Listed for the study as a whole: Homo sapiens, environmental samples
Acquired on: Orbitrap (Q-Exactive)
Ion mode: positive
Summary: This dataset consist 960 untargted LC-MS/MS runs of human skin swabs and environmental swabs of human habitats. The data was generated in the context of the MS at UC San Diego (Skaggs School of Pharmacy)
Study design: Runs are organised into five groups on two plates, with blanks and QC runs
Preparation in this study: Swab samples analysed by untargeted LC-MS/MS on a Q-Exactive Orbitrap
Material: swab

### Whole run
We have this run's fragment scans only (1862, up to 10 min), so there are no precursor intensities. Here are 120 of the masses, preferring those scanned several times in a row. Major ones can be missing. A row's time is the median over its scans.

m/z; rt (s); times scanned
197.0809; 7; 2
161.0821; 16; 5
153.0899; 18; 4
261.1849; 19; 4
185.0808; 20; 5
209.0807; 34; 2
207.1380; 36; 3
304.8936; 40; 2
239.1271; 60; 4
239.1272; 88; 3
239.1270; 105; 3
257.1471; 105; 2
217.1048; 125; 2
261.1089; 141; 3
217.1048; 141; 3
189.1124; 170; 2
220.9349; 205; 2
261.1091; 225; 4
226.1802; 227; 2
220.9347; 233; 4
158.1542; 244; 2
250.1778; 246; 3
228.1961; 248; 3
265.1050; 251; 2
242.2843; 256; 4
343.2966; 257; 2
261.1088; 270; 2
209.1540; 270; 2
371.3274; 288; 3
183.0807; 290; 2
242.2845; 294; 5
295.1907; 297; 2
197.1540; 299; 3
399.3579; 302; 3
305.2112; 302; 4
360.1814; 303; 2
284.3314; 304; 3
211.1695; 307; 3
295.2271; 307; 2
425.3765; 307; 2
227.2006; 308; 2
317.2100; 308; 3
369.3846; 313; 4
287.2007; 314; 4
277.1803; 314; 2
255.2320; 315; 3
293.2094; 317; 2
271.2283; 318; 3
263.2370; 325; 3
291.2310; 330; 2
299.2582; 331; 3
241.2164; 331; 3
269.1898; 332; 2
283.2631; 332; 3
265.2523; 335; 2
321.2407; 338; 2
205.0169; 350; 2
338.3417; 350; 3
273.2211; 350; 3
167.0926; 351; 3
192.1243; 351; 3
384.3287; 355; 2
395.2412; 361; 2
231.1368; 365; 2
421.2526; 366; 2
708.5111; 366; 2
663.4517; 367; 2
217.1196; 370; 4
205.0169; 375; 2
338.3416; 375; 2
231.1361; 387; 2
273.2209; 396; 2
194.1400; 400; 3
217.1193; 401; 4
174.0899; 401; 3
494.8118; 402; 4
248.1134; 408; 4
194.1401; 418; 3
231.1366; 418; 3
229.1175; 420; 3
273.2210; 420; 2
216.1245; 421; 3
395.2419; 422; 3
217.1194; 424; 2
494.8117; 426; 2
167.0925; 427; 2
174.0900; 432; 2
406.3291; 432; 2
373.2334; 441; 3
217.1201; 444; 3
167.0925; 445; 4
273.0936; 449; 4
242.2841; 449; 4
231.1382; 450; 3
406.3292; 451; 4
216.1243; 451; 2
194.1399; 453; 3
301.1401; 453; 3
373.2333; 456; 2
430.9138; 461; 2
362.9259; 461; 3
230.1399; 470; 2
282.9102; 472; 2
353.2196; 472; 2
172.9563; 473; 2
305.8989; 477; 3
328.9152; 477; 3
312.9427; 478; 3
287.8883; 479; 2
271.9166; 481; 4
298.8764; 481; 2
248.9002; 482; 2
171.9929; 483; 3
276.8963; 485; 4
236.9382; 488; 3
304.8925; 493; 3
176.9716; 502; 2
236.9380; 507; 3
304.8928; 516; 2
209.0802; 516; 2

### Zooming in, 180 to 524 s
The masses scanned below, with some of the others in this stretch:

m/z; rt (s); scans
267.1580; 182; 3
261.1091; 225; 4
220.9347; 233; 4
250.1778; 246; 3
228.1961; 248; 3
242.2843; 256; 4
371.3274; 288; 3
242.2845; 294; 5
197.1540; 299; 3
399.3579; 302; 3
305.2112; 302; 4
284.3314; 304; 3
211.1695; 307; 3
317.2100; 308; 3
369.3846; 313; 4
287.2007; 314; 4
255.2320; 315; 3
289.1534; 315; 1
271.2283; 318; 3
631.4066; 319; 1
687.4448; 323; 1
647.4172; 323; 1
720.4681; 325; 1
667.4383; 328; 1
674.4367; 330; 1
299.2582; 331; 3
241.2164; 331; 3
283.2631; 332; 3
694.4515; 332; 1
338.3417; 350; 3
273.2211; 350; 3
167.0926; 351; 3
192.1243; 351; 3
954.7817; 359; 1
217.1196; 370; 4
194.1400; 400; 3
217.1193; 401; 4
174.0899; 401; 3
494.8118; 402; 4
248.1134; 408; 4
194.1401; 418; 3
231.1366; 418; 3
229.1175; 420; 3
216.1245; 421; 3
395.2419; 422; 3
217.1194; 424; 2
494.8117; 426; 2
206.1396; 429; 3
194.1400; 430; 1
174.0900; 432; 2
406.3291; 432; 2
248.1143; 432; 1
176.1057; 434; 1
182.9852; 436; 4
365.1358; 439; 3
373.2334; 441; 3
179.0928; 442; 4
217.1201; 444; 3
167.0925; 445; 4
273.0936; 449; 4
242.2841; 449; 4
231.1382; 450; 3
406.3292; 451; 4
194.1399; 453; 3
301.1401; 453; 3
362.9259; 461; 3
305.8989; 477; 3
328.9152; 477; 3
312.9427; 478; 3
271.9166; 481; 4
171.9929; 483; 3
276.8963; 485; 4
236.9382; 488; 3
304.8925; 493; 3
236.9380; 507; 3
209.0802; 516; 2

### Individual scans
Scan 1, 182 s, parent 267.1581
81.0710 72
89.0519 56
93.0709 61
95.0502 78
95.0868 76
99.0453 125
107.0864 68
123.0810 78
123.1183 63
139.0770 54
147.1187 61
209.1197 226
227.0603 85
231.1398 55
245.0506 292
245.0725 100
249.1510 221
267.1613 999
Composition C15H23O4+; not identified further. This scan alone may not settle the call.

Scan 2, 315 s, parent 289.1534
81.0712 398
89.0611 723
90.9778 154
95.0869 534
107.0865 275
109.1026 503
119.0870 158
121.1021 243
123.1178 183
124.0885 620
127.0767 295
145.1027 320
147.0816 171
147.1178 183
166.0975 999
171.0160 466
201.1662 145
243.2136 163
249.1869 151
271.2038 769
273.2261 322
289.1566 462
Ion formula probably C12H27NaO4P+. The call may need more than this one scan.

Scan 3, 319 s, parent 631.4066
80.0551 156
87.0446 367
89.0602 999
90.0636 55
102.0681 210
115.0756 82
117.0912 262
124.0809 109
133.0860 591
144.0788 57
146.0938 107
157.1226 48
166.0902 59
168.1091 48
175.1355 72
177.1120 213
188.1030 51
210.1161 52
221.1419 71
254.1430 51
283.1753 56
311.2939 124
Ion formula probably C33H59O11+. This scan alone may not settle the call.
Peak formulas, by exact mass:
  87.0446 C4H7O2+
  89.0602 C4H9O2+
  115.0756 C6H11O2+
  117.0912 C6H13O2+
  133.0860 C6H13O3+
  157.1226 C9H17O2+
  177.1120 C8H17O4+
  283.1753 C12H27O7+
Possible structures for C33H58O11 [M+H]+ (probability):
  CCCCCCCCCc1ccc(OCCOCCOCCOCCOCCOCCOCCOCCOCC(=O)O)cc1 (in silico) 0.11
  other 0.89

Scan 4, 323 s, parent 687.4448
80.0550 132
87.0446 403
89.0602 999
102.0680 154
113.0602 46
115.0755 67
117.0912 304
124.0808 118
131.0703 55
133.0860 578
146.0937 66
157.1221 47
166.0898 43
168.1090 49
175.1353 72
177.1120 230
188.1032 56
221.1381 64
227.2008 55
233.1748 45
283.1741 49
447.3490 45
Low-mass fragments fit 89.0602 C4H9O2+, 87.0446 C4H7O2+. Commonly read as 89.0602 (polyethylene glycol unit), though other structures fit.

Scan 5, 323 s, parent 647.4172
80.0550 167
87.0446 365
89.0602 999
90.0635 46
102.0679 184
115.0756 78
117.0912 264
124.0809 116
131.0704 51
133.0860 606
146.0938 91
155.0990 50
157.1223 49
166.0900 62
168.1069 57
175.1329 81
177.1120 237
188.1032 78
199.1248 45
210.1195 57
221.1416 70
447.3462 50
Low-mass fragments fit 89.0602 C4H9O2+, 87.0446 C4H7O2+. Commonly read as 89.0602 (polyethylene glycol unit), though other structures fit.

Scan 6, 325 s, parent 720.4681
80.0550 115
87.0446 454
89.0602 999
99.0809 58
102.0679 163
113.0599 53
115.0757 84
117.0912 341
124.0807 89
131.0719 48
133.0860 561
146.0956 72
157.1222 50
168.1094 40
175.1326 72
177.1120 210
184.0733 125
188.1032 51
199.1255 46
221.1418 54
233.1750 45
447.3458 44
Tentative formulas, best first: C40H66NO10+ 0.51. Assuming C40H66NO10+: fragment formulas: 233.1750 C12H25O4+, 175.1326 C9H19O3+, 157.1222 C9H17O2+, 117.0912 C6H13O2+, 115.0757 C6H11O2+, 113.0599 C6H9O2+, 99.0809 C6H11O+, 87.0446 C4H7O2+.

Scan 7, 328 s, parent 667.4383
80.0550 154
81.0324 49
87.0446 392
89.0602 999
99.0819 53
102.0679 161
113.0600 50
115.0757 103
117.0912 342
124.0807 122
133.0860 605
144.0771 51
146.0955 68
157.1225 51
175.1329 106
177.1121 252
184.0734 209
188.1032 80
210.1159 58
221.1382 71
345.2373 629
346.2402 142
Ion formula probably C33H65NO10P+. The selected precursor is its M+1 isotope peak.

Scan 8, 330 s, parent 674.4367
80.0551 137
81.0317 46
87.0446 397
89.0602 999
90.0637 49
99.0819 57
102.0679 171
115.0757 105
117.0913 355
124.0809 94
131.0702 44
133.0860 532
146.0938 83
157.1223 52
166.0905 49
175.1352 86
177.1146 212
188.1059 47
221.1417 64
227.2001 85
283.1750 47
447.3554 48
Low-mass fragments fit 117.0913 C6H13O2+, 115.0757 C6H11O2+, 89.0602 C4H9O2+, 87.0446 C4H7O2+. Commonly read as 89.0602 (polyethylene glycol unit), though other structures fit.

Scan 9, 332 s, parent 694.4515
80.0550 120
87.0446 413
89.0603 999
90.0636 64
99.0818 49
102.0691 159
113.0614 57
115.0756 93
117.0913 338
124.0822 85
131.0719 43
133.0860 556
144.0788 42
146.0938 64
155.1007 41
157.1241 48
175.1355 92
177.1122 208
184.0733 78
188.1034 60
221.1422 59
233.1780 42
Tentative formulas, best first: C38H64NO10+ 0.57. Assuming C38H64NO10+: peaks explained: 117.0913 C6H13O2+, 115.0756 C6H11O2+, 87.0446 C4H7O2+.

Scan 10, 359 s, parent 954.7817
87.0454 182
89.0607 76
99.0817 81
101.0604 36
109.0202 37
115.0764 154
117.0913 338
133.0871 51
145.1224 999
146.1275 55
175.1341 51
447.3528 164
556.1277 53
Low-mass fragments fit 133.0871 C6H13O3+, 117.0913 C6H13O2+, 115.0764 C6H11O2+, 89.0607 C4H9O2+.

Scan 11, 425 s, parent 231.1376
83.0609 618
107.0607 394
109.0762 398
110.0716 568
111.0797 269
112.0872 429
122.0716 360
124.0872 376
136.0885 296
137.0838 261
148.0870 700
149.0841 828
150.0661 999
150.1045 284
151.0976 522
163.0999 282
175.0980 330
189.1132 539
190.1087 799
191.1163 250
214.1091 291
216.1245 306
Low-mass fragments fit 124.0872 C6H10N3+, 122.0716 C6H8N3+, 112.0872 C5H10N3+, 110.0716 C5H8N3+, 109.0762 C6H9N2+, 83.0609 C4H7N2+. Commonly read as 110.0716 (histidine immonium), though other structures fit.

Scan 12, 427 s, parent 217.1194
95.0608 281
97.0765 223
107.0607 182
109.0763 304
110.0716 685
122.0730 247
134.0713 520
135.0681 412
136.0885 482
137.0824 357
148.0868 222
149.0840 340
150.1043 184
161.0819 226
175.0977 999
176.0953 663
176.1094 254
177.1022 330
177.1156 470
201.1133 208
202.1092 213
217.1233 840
Low-mass fragments fit 148.0868 C8H10N3+, 134.0713 C7H8N3+, 110.0716 C5H8N3+, 109.0763 C6H9N2+, 97.0765 C5H9N2+, 95.0608 C5H7N2+. Commonly read as 110.0716 (histidine immonium), though other structures fit.

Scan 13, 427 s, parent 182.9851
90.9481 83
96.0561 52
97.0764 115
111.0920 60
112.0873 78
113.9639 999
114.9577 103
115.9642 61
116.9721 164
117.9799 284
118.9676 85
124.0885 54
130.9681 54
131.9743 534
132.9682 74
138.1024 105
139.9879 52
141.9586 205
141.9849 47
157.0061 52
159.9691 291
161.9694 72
Likely inorganic or metal-containing ion.

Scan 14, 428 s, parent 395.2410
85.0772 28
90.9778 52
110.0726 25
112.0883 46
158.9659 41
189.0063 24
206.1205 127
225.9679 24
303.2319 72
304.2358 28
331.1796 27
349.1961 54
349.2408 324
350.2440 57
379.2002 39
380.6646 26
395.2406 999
Ion formula probably C20H36NaO6+. This scan alone may not settle the call.

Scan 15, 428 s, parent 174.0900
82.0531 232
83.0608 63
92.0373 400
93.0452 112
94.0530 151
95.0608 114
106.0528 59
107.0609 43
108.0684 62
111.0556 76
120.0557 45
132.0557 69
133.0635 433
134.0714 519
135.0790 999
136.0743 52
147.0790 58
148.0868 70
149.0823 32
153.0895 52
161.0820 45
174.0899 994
Low-mass fragments fit 134.0714 C7H8N3+, 132.0557 C7H6N3+, 95.0608 C5H7N2+.

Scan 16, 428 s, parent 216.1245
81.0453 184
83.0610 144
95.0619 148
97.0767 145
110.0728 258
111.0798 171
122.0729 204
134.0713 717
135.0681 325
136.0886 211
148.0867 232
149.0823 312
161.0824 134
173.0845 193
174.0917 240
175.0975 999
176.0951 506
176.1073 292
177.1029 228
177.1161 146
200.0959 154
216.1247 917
Composition C11H14N5+; not identified further. This scan alone may not settle the call.
Peak formulas, by exact mass:
  81.0453 C4H5N2+ (C7H9N3 lost)
  83.0610 C4H7N2+ (C7H7N3 lost)
  97.0767 C5H9N2+ (C6H5N3 lost)
  134.0713 C7H8N3+ (C4H6N2 lost)
  148.0867 C8H10N3+ (C3H4N2 lost)
  149.0823 C7H9N4+ (C4H5N lost)
  161.0824 C8H9N4+ (C3H5N lost)
  175.0975 C9H11N4+ (C2H3N lost)
  216.1247 C11H14N5+ precursor

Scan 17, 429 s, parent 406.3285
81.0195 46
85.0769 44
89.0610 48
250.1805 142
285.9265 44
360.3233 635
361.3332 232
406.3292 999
Ion formula probably C23H45NNaO3+. This scan alone may not settle the call.
Peak formulas, by exact mass:
  360.3233 C22H43NNaO+ (CH2O2 lost)
  406.3292 C23H45NNaO3+ precursor

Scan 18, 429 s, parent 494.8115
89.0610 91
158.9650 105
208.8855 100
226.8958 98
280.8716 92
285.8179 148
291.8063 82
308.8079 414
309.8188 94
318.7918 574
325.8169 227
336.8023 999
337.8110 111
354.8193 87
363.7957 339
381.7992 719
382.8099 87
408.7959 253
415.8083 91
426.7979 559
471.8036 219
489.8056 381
Likely inorganic or metal-containing ion.

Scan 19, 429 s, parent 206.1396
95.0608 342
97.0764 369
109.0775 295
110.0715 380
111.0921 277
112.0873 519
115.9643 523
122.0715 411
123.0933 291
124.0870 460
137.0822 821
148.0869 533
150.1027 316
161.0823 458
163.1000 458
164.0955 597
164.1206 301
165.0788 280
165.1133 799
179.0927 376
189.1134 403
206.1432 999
Precursor loses NH3 to 189.1134, C2H7N to 161.0823. Low-mass fragments fit 150.1027 C8H12N3+, 148.0869 C8H10N3+, 124.0870 C6H10N3+, 122.0715 C6H8N3+, 112.0873 C5H10N3+, 111.0921 C6H11N2+, 110.0715 C5H8N3+, 97.0764 C5H9N2+, 95.0608 C5H7N2+. Commonly read as 110.0715 (histidine immonium), though other structures fit.

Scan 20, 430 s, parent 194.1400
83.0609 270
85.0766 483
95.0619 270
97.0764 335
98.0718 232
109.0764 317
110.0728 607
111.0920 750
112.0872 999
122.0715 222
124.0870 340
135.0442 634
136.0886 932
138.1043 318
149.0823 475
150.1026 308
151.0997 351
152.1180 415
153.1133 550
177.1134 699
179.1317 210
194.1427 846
Precursor loses NH3 to 177.1134, C2H7N to 149.0823. Low-mass fragments fit 153.1133 C7H13N4+, 152.1180 C8H14N3+, 150.1026 C8H12N3+, 124.0870 C6H10N3+, 122.0715 C6H8N3+, 112.0872 C5H10N3+, 111.0920 C6H11N2+, 109.0764 C6H9N2+, 97.0764 C5H9N2+, 85.0766 C4H9N2+, 83.0609 C4H7N2+.

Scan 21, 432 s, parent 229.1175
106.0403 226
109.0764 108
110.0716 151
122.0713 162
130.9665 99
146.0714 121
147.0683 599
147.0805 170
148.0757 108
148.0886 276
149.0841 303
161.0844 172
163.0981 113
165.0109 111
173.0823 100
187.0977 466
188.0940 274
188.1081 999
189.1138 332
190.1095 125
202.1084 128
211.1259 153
Precursor loses HCN to 202.1084. Low-mass fragments fit 146.0714 C8H8N3+, 122.0713 C6H8N3+, 110.0716 C5H8N3+, 109.0764 C6H9N2+, 106.0403 C5H4N3+. Commonly read as 110.0716 (histidine immonium), though other structures fit.

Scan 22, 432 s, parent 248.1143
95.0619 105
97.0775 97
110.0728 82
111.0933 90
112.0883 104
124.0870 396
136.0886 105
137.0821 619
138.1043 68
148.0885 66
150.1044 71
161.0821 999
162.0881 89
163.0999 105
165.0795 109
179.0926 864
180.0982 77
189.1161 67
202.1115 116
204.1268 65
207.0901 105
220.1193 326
Ion formula probably C11H14N5O2+.
Peak formulas, by exact mass:
  124.0870 C6H10N3+ (C5H4N2O2 lost)
  137.0821 C6H9N4+ (C5H5NO2 lost)
  161.0821 C8H9N4+ (C3H5NO2 lost)
  165.0795 C9H11NO2+•
  179.0926 C8H11N4O+ (C3H3NO lost)
  220.1193 C10H14N5O+ (CO lost)

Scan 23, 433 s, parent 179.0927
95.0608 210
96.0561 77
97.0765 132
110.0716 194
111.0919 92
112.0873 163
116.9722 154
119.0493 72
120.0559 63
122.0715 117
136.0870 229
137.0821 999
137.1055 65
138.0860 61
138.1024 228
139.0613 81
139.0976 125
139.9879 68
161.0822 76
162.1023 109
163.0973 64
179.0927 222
C8H11N4O+; most likely C8H10N4O as [M+H]+. No structure assigned.
Peak formulas, by exact mass:
  95.0608 C5H7N2+ (C3H4N2O lost)
  96.0561 C4H6N3+ (C4H5NO lost)
  97.0765 C5H9N2+ (C3H2N2O lost)
  110.0716 C5H8N3+ (C3H3NO lost)
  111.0919 C6H11N2+ (C2N2O lost)
  112.0873 C5H10N3+ (C3HNO lost)
  120.0559 C6H6N3+ (C2H5NO lost)
  122.0715 C6H8N3+ (C2H3NO lost)
  136.0870 C7H10N3+ (HNCO lost)
  137.0821 C6H9N4+ (C2H2O lost)
  139.0613 C5H7N4O+ (C3H4 lost)
  161.0822 C8H9N4+ (H2O lost)
  179.0927 C8H11N4O+ precursor

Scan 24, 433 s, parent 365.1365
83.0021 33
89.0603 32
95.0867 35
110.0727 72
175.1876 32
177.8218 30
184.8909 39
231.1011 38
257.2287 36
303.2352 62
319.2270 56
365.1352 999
Ion formula probably C20H22NaO5+. This scan alone may not settle the call.

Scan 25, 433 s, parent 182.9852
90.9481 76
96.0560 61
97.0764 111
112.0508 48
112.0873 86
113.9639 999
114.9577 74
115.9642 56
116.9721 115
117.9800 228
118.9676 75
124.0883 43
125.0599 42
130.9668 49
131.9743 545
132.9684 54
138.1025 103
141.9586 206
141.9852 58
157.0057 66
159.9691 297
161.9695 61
Likely inorganic or metal-containing ion.

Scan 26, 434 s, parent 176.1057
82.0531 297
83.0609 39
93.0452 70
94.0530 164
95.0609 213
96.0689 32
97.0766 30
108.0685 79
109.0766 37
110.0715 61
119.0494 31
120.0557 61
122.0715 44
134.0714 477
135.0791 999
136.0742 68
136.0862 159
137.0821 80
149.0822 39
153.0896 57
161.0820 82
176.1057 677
Low-mass fragments fit 134.0714 C7H8N3+, 120.0557 C6H6N3+, 110.0715 C5H8N3+.

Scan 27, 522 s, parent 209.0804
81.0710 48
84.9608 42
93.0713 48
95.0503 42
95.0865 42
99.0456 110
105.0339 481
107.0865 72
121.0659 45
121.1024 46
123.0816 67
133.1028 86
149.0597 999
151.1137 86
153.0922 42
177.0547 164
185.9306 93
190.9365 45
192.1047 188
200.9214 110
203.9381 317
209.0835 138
C11H13O4+; most likely C11H12O4 as [M+H]+. No structure assigned.
Peak formulas, by exact mass:
  81.0710 C6H9+ (C5H4O4 lost)
  95.0503 C6H7O+ (C5H6O3 lost)
  95.0865 C7H11+ (C4H2O4 lost)
  105.0339 C7H5O+ (C4H8O3 lost)
  107.0865 C8H11+ (C3H2O4 lost)
  121.0659 C8H9O+ (C3H4O3 lost)
  121.1024 C9H13+ (C2O4 lost)
  123.0816 C8H11O+ (C3H2O3 lost)
  149.0597 C9H9O2+ (C2H4O2 lost)
  153.0922 C9H13O2+ (C2O2 lost)
  177.0547 C10H9O3+ (CH4O lost)
  209.0835 C11H13O4+ precursor

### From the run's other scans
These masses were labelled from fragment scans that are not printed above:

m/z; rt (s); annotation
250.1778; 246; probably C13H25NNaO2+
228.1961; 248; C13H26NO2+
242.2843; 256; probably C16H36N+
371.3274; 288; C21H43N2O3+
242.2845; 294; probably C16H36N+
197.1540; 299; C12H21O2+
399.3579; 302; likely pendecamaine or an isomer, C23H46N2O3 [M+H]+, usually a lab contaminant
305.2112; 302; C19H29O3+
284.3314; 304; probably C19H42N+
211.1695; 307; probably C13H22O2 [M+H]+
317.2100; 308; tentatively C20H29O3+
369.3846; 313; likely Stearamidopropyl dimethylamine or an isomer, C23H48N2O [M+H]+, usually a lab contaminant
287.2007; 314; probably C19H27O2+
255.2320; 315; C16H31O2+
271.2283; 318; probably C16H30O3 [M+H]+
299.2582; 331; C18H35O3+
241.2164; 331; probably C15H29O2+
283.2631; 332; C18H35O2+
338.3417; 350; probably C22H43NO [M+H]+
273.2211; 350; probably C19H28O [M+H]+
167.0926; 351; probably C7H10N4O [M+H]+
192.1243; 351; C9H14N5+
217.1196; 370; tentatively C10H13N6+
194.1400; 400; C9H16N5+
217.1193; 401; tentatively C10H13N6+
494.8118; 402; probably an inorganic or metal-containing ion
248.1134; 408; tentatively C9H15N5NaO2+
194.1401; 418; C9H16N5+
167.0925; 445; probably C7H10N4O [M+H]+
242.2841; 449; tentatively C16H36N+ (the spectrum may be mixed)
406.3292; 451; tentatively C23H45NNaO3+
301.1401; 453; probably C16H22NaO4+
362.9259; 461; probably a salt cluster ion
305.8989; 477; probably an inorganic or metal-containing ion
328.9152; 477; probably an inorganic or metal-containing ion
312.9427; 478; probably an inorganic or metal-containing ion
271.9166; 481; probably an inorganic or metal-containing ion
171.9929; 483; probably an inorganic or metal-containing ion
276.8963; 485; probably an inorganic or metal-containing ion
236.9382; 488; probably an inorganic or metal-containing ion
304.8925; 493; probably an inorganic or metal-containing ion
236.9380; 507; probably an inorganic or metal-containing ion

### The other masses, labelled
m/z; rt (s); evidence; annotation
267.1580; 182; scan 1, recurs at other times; probably C15H23O4+ (perhaps background, or a peak's tail)
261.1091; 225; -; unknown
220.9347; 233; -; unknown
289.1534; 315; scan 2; tentatively C12H27NaO4P+
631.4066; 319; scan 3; tentatively C33H59O11+
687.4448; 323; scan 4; unknown
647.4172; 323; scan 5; unknown
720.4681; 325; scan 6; unknown
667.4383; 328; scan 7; perhaps an isotope peak of C33H65NO10P+
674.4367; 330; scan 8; unknown
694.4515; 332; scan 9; unknown
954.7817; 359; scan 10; unknown
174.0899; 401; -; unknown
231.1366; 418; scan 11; unknown
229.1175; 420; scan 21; unknown
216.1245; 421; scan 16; probably C11H14N5+
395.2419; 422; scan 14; tentatively C20H36NaO6+
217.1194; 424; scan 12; unknown
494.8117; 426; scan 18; probably an inorganic or metal-containing ion
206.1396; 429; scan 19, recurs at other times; unknown (perhaps background, or a peak's tail)
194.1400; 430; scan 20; unknown
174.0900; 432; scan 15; unknown
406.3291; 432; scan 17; tentatively C23H45NNaO3+
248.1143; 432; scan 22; tentatively C11H14N5O2+
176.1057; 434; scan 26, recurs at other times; unknown (perhaps background, or a peak's tail)
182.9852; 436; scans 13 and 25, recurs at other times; probably an inorganic or metal-containing ion (perhaps background, or a peak's tail)
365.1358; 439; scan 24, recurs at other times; tentatively C20H22NaO5+ (perhaps background, or a peak's tail)
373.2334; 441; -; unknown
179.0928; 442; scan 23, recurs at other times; probably C8H10N4O [M+H]+ (perhaps background, or a peak's tail)
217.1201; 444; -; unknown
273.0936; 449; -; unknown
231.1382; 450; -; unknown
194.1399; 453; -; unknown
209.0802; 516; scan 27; probably C11H12O4 [M+H]+